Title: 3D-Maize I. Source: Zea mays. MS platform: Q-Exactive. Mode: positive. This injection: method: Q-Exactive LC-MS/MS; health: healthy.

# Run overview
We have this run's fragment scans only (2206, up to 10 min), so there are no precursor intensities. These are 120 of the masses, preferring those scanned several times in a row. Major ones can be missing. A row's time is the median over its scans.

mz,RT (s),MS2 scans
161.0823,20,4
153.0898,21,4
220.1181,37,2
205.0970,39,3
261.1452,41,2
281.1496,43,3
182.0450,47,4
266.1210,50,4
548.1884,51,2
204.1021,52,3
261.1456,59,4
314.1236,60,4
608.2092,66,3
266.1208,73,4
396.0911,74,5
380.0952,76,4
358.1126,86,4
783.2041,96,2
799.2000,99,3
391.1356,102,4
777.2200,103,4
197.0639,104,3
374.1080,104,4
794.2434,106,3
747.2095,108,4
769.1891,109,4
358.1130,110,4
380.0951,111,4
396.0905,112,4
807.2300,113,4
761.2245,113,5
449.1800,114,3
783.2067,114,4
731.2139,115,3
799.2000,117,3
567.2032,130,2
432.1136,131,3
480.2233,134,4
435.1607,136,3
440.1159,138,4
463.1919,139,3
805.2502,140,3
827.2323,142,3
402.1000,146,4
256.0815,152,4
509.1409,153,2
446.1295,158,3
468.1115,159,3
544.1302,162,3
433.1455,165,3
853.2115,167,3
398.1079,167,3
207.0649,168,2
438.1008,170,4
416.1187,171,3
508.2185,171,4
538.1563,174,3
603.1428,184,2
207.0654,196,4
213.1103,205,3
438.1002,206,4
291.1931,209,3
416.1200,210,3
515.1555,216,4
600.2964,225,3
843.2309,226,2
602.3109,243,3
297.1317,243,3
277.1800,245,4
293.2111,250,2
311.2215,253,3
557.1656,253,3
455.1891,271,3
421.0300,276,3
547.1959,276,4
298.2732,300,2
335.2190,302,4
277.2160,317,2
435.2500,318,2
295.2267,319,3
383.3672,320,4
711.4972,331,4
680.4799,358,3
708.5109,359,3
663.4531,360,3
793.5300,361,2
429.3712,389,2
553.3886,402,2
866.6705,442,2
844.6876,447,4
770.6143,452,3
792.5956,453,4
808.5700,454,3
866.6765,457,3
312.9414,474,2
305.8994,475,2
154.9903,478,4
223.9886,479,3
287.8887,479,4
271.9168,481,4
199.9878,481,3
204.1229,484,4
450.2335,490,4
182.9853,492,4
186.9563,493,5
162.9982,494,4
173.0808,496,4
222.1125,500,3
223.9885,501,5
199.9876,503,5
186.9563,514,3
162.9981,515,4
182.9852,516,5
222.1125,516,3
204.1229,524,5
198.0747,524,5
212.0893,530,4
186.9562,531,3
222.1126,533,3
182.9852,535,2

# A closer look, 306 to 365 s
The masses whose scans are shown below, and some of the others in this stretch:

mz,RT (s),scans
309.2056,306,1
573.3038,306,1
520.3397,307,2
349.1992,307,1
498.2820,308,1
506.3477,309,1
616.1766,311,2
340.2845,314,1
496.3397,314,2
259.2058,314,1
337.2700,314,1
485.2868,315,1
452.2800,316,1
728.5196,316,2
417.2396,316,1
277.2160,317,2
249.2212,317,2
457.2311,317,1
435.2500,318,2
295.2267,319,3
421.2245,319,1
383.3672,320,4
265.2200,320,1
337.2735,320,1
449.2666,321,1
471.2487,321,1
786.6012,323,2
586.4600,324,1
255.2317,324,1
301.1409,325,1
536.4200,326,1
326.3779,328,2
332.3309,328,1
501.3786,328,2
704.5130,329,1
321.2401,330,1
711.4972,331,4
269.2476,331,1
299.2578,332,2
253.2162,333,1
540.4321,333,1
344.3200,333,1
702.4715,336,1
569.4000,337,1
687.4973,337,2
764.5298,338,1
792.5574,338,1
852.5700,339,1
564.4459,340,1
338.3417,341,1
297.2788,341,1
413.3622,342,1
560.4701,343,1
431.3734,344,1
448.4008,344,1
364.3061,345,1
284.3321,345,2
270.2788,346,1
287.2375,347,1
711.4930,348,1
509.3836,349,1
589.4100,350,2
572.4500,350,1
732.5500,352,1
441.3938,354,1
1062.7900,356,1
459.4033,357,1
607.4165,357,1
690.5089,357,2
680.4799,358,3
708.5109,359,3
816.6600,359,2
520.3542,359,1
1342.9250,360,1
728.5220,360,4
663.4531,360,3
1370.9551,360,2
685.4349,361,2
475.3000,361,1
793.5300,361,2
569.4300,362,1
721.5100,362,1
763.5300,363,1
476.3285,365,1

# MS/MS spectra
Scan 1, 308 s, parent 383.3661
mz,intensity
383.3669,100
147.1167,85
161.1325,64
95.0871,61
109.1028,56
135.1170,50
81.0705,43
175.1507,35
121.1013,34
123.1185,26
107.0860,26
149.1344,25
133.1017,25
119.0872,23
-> Best ion formula, uncertain: C28H47+. A better scan would help confirm this.

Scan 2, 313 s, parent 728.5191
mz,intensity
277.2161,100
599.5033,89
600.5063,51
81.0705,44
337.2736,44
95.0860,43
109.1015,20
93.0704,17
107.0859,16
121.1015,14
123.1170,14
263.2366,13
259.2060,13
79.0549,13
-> Assigned ions: 599.5033 C39H67O4+, 277.2161 C18H29O2+, 81.0705 C6H9+. Best ion formula, uncertain: C40H75NO8P+. Estimated probability 0.79.
Ranked candidates for C40H71O8P [M+NH4]+:
CCCCCC=CCC=CCCCCCCCC(=O)OCC(COP(=O)(O)OC)OC(=O)CCCCCCCC=CCC=CCCCCC: 0.13
other: 0.87

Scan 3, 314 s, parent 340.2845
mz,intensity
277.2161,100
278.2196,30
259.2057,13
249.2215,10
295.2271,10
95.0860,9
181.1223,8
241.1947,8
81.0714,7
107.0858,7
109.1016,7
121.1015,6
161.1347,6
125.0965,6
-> Likely formula C20H34O3 ([M+NH4]+, ion C20H38NO3+). Estimated probability 0.89.

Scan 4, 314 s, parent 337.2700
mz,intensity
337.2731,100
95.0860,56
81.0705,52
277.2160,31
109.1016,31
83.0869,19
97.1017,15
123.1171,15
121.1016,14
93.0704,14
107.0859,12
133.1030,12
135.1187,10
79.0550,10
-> By mass alone: 123.1171 C9H15+, 109.1016 C8H13+, 97.1017 C7H13+, 95.0860 C7H11+, 81.0705 C6H9+.

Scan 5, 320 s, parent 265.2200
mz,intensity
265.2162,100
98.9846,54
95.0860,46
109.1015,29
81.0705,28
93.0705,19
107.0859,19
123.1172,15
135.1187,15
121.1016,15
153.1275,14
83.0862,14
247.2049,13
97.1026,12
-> No annotation.

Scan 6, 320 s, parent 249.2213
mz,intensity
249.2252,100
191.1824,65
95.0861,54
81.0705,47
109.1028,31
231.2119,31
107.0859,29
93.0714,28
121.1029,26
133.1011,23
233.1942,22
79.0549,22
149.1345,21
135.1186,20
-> Mass differences fit H2O to 231.2119. By mass alone: 133.1011 C10H13+, 107.0859 C8H11+, 95.0861 C7H11+, 81.0705 C6H9+, 79.0549 C6H7+.

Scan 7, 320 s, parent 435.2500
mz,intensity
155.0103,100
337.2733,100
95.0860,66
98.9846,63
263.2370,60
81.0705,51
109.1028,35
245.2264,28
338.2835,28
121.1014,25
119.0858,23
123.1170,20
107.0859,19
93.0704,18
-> A weak lead: LPA 18:2, C21H39O7P, [M+H]+. Estimated probability 0.57.

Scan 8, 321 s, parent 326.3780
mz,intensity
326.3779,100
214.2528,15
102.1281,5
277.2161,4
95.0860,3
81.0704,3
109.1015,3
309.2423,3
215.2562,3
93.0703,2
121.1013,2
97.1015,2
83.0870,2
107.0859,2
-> Composition C22H48N+; not identified further. A better scan would help confirm this.

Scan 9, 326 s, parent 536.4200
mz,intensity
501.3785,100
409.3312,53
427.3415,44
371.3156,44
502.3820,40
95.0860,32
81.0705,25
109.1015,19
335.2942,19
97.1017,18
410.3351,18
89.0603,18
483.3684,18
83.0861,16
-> By mass alone: 109.1015 C8H13+, 97.1017 C7H13+, 95.0860 C7H11+, 89.0603 C4H9O2+, 81.0705 C6H9+. Commonly read as 89.0603 (polyethylene glycol unit), though other structures fit.

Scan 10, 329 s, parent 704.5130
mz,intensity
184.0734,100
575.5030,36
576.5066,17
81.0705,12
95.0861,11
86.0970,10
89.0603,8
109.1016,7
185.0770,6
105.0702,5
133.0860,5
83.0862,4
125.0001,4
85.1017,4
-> By mass alone: 109.1016 C8H13+, 95.0861 C7H11+, 89.0603 C4H9O2+, 86.0970 C5H12N+, 81.0705 C6H9+.

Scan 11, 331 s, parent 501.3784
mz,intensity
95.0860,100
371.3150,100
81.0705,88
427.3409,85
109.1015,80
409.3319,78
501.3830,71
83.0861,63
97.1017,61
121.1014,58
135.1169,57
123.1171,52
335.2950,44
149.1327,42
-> By mass alone: 109.1015 C8H13+, 97.1017 C7H13+, 95.0860 C7H11+, 83.0861 C6H11+, 81.0705 C6H9+.

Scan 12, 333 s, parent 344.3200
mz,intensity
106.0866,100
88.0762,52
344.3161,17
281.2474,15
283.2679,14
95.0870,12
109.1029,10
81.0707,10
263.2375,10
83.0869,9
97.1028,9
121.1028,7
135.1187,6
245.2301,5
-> By mass alone: 106.0866 C4H12NO2+, 88.0762 C4H10NO+, 81.0707 C6H9+.

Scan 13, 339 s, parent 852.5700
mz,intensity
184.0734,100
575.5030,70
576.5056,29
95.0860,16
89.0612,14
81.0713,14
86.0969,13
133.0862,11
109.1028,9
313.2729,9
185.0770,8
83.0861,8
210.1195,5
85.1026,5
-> By mass alone: 95.0860 C7H11+, 86.0969 C5H12N+, 83.0861 C6H11+.

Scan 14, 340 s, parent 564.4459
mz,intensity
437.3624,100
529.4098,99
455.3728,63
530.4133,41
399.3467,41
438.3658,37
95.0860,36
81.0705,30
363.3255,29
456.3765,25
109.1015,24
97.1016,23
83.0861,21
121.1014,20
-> [M+NH4]+ of C30H58O8; a weak lead is bis(2,3-dihydroxypropyl) tetracosanedioate, O=C(CCCCCCCCCCCCCCCCCCCCCCC(=O)OCC(O)CO)OCC(O)CO or something close to it. Estimated probability 0.52. Likely class: Glycerolipids.
Ranked candidates for C30H58O8 [M+NH4]+:
bis(2,3-dihydroxypropyl) tetracosanedioate, O=C(CCCCCCCCCCCCCCCCCCCCCCC(=O)OCC(O)CO)OCC(O)CO: 0.35
O=C(CCCCCCCCCCCCCCCCCCCCCCC(=O)OC(CO)CO)OC(CO)CO (in silico): 0.03
other: 0.62

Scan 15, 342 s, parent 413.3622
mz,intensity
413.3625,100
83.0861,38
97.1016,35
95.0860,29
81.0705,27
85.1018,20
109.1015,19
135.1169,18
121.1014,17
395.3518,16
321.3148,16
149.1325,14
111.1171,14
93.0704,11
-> Assigned ions: 97.1016 C7H13+, 83.0861 C6H11+. Composition C25H49O4+; not identified further. Estimated probability 0.99.

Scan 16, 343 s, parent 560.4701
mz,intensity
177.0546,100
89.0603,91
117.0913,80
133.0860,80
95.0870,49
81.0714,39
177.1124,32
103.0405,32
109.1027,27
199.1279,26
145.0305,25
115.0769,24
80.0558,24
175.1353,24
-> By mass alone: 89.0603 C4H9O2+. Commonly read as 89.0603 (polyethylene glycol unit), though other structures fit.

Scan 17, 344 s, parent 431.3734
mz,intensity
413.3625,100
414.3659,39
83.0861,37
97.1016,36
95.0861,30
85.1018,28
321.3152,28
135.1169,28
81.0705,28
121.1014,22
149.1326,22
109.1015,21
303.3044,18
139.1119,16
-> Assigned product ions: 413.3625 C25H49O4+, 97.1016 C7H13+, 83.0861 C6H11+. Likely formula C25H50O5 ([M+H]+, ion C25H51O5+). Estimated probability 0.96. Likely class: Fatty Acyls.

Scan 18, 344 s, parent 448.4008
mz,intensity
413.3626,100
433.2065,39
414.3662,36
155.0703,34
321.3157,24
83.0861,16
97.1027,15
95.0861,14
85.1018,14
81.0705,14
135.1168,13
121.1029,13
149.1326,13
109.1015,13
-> Appears at about the same time as scan 17, and the two masses fit one molecule, C25H50O5, as [M+H]+ there and [M+NH4]+ here. Fragment formulas: 413.3626 C25H49O4+, 321.3157 C22H41O+, 155.0703 C8H11O3+, 83.0861 C6H11+. A weak lead: MG 22:0;O, C25H50O5, [M+NH4]+. Estimated probability 0.64.

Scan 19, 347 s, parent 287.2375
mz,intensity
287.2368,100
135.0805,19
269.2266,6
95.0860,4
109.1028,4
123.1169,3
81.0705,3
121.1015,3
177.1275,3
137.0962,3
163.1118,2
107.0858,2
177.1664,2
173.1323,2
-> Fragment formulas: 269.2266 C20H29+, 135.0805 C9H11O+. Composition C20H31O+; not identified further. Estimated probability 1.00.

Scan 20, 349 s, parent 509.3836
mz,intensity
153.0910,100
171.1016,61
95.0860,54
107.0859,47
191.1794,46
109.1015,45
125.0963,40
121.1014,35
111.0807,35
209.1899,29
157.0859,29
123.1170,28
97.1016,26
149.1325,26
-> Composition C30H53O6+; not identified further. Estimated probability 1.00.

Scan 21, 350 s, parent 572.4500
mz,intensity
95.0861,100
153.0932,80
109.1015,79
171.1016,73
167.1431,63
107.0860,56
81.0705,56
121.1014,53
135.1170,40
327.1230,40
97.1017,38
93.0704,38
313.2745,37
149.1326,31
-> By mass alone: 121.1014 C9H13+, 109.1015 C8H13+, 107.0860 C8H11+, 95.0861 C7H11+, 81.0705 C6H9+.

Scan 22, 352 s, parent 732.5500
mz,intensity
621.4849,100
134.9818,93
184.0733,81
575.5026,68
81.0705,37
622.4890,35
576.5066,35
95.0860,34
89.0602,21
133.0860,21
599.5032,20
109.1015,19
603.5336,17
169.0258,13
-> Peaks explained: 621.4849 C34H70O7P+, 184.0733 C5H15NO4P+. PC 32:1, C40H78NO8P, [M+H]+; phosphatidylcholine by its class-specific fragments.

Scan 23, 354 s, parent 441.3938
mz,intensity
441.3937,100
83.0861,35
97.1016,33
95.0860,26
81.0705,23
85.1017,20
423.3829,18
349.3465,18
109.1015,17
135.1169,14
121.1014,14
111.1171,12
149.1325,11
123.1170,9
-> Fragments: 97.1016 C7H13+, 95.0860 C7H11+, 83.0861 C6H11+. Composition C27H53O4+; not identified further. Estimated probability 1.00.

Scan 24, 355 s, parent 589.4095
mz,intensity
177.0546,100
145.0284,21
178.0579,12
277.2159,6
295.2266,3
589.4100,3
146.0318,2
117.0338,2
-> Best ion formula, uncertain: C35H57O7+. Estimated probability 0.80.

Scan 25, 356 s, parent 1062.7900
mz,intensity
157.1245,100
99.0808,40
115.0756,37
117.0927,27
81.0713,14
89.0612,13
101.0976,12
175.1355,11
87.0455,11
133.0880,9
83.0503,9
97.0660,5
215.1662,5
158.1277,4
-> By mass alone: 97.0660 C6H9O+, 83.0503 C5H7O+.

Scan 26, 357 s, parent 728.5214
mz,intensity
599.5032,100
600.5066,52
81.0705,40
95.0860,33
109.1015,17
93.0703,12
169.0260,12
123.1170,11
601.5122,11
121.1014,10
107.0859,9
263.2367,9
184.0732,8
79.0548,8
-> Assigned ions: 599.5032 C39H67O4+, 81.0705 C6H9+. [M+NH4]+ of C40H71O8P; probably CCCCCC=CCC=CCCCCCCCC(=O)OCC(COP(=O)(O)OC)OC(=O)CCCCCCCC=CCC=CCCCCC or a near isomer. Estimated probability 0.72.

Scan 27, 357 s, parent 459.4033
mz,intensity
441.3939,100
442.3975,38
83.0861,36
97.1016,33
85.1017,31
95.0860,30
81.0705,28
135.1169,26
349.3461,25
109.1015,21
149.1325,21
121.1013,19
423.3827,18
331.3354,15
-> A weak lead: MG 24:0;O, C27H54O5, [M+H]+. Estimated probability 0.65.

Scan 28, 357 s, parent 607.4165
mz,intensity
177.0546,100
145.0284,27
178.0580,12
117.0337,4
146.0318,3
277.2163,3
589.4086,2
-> Composition C35H59O8+; not identified further. Estimated probability 0.99. Likely class: Cinnamic acids and derivatives.

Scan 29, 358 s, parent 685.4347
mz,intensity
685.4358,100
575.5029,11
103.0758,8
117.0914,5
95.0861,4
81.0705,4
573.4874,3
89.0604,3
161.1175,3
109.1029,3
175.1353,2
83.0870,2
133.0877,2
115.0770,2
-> Composition C42H63NaO4P+; not identified further. This ion alone may not settle the call.

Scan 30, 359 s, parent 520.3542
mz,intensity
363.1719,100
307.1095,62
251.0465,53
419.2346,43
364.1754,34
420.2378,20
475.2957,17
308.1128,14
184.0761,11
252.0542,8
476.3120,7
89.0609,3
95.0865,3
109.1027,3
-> [M+NH4]+ of C30H47O4P; best candidate, uncertain: bis(2,4-ditert-butylphenyl) ethyl phosphate, CCOP(=O)(Oc1ccc(C(C)(C)C)cc1C(C)(C)C)Oc1ccc(C(C)(C)C)cc1C(C)(C)C. Estimated probability 0.67.
Ranked candidates for C30H47O4P [M+NH4]+:
bis(2,4-ditert-butylphenyl) ethyl phosphate, CCOP(=O)(Oc1ccc(C(C)(C)C)cc1C(C)(C)C)Oc1ccc(C(C)(C)C)cc1C(C)(C)C: 0.67
other: 0.33

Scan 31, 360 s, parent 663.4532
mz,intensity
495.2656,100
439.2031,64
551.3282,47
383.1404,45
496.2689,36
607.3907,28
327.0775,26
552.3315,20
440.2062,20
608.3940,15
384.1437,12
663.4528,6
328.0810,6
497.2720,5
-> Assigned ions: 551.3282 C34H48O4P+, 495.2656 C30H40O4P+, 439.2031 C26H32O4P+. [M+H]+ of Tris(2,4-di-tert-butylphenyl)phosphate (C42H63O4P); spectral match. CC(C)(C)c1ccc(OP(=O)(Oc2ccc(C(C)(C)C)cc2C(C)(C)C)Oc2ccc(C(C)(C)C)cc2C(C)(C)C)c(C(C)(C)C)c1. (Organic acids and derivatives > Organic phosphoric acids and derivatives)

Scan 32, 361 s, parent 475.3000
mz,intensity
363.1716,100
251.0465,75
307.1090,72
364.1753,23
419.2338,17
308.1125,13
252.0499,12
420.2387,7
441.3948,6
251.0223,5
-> Likely formula C28H43O4P ([M+H]+, ion C28H44O4P+). Estimated probability 0.90. Likely class: Organic phosphoric acids and derivatives.

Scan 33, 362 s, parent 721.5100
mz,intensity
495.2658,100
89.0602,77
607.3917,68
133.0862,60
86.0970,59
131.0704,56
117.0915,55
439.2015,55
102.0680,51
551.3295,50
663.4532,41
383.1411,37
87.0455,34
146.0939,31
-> By mass alone: 117.0915 C6H13O2+, 89.0602 C4H9O2+, 86.0970 C5H12N+. Commonly read as 89.0602 (polyethylene glycol unit), though other structures fit.

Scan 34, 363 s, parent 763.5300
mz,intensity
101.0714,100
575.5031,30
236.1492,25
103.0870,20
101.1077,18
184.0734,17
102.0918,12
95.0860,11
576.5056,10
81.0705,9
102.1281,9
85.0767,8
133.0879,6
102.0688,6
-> By mass alone: 103.0870 C4H11N2O+, 101.1077 C5H13N2+, 101.0714 C4H9N2O+, 95.0860 C7H11+, 81.0705 C6H9+.

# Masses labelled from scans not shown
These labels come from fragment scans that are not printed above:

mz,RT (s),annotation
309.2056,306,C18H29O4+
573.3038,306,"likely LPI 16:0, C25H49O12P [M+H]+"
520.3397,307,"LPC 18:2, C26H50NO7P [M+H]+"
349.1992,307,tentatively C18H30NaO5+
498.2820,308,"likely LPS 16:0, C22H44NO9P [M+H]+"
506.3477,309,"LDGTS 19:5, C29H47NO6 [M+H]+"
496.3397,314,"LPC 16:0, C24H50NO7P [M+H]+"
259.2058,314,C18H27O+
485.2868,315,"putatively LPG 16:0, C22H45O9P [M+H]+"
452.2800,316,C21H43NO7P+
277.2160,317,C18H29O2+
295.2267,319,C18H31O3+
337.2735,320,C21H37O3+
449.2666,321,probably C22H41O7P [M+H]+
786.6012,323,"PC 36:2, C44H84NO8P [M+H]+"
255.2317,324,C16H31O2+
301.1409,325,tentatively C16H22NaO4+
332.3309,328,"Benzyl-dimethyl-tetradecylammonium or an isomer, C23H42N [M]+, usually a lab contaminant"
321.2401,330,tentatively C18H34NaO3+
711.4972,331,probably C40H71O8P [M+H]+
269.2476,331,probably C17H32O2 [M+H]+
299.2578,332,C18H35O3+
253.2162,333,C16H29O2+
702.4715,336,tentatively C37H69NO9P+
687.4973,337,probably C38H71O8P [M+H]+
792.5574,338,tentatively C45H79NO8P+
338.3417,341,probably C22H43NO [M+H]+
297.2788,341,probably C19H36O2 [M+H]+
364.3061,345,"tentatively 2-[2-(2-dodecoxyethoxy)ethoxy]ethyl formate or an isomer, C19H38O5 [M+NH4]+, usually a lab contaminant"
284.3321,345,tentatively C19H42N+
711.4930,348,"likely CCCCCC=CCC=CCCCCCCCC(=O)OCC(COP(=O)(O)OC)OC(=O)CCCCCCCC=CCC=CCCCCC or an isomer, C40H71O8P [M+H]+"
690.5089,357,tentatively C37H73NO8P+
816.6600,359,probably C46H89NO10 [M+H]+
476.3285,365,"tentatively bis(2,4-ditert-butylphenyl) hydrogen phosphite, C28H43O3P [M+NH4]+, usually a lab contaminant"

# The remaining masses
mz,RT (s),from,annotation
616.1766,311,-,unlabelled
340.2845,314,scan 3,probably C20H34O3 [M+NH4]+
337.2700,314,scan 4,unlabelled
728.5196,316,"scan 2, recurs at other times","tentatively C40H75NO8P+ (perhaps background, or a peak's tail)"
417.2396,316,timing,probably [M+H-H2O]+ of the molecule that gives 435.2500 (tentatively LPA 18:2)
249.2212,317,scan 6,unlabelled
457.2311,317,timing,probably [M+Na]+ of the molecule that gives 435.2500 (tentatively LPA 18:2)
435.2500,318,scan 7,"tentatively LPA 18:2, C21H39O7P [M+H]+"
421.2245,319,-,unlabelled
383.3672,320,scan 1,tentatively C28H47+
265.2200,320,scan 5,unlabelled
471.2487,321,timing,probably [M+Na]+ of the molecule that gives 449.2666 (C22H41O7P)
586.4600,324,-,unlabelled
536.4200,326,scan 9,unlabelled
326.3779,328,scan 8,probably C22H48N+
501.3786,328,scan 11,unlabelled
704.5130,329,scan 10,unlabelled
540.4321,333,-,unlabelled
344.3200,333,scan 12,unlabelled
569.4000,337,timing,"probably [M+Na]+ of the molecule that gives 564.4459 (tentatively bis(2,3-dihydroxypropyl) tetracosanedioate or an isomer)"
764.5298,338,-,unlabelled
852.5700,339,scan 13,unlabelled
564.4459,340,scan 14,"tentatively bis(2,3-dihydroxypropyl) tetracosanedioate or an isomer, C30H58O8 [M+NH4]+"
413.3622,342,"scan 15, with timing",probably [M+H-H2O]+ of the molecule that gives 448.4008 (tentatively MG 22:0;O)
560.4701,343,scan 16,unlabelled
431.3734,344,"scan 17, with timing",probably [M+H]+ of the molecule that gives 448.4008 (tentatively MG 22:0;O)
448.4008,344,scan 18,"tentatively MG 22:0;O, C25H50O5 [M+NH4]+"
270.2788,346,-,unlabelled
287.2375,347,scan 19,C20H31O+
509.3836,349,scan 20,C30H53O6+
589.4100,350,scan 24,tentatively C35H57O7+
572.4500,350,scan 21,unlabelled
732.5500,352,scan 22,"PC 32:1, C40H78NO8P [M+H]+"
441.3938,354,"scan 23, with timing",probably [M+H-H2O]+ of the molecule that gives 459.4033 (tentatively MG 24:0;O)
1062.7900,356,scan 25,unlabelled
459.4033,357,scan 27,"tentatively MG 24:0;O, C27H54O5 [M+H]+"
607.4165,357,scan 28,C35H59O8+
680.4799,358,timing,"probably [M+NH4]+ of the molecule that gives 663.4531 (putatively Tris(2,4-di-tert-butylphenyl)phosphate), usually a lab contaminant"
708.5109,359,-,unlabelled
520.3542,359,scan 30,"tentatively bis(2,4-ditert-butylphenyl) ethyl phosphate, C30H47O4P [M+NH4]+, usually a lab contaminant"
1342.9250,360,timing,"probably [2M+NH4]+ of the molecule that gives 663.4531 (putatively Tris(2,4-di-tert-butylphenyl)phosphate), usually a lab contaminant"
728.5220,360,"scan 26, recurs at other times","likely CCCCCC=CCC=CCCCCCCCC(=O)OCC(COP(=O)(O)OC)OC(=O)CCCCCCCC=CCC=CCCCCC or an isomer, C40H71O8P [M+NH4]+ (perhaps background, or a peak's tail)"
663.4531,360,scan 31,"putatively Tris(2,4-di-tert-butylphenyl)phosphate, C42H63O4P [M+H]+, usually a lab contaminant"
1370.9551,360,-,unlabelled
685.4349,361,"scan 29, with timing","probably [M+Na]+ of the molecule that gives 663.4531 (putatively Tris(2,4-di-tert-butylphenyl)phosphate), usually a lab contaminant"
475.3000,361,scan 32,probably C28H43O4P [M+H]+
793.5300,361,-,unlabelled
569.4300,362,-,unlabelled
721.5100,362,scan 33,unlabelled
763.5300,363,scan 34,unlabelled

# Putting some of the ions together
- At 318 s, 3 masses probably come from one molecule, tentatively LPA 18:2 (C21H39O7P): 435.2500 [M+H]+, 457.2311 [M+Na]+ and 417.2396 [M+H-H2O]+.
- At 321 s, 2 masses probably come from one molecule, C22H41O7P: 449.2666 [M+H]+ and 471.2487 [M+Na]+.
- At 340 s, 2 masses probably come from one molecule, tentatively bis(2,3-dihydroxypropyl) tetracosanedioate or an isomer (C30H58O8): 564.4459 [M+NH4]+ and 569.4000 [M+Na]+.
- At 344 s, 3 masses probably come from one molecule, tentatively MG 22:0;O (C25H50O5): 448.4008 [M+NH4]+, 431.3734 [M+H]+ and 413.3622 [M+H-H2O]+.
- At 357 s, 2 masses probably come from one molecule, tentatively MG 24:0;O (C27H54O5): 459.4033 [M+H]+ and 441.3938 [M+H-H2O]+.
- At 360 s, 4 masses probably come from one molecule, putatively Tris(2,4-di-tert-butylphenyl)phosphate (C42H63O4P), usually a lab contaminant: 663.4531 [M+H]+, 685.4349 [M+Na]+, 680.4799 [M+NH4]+ and 1342.9250 [2M+NH4]+.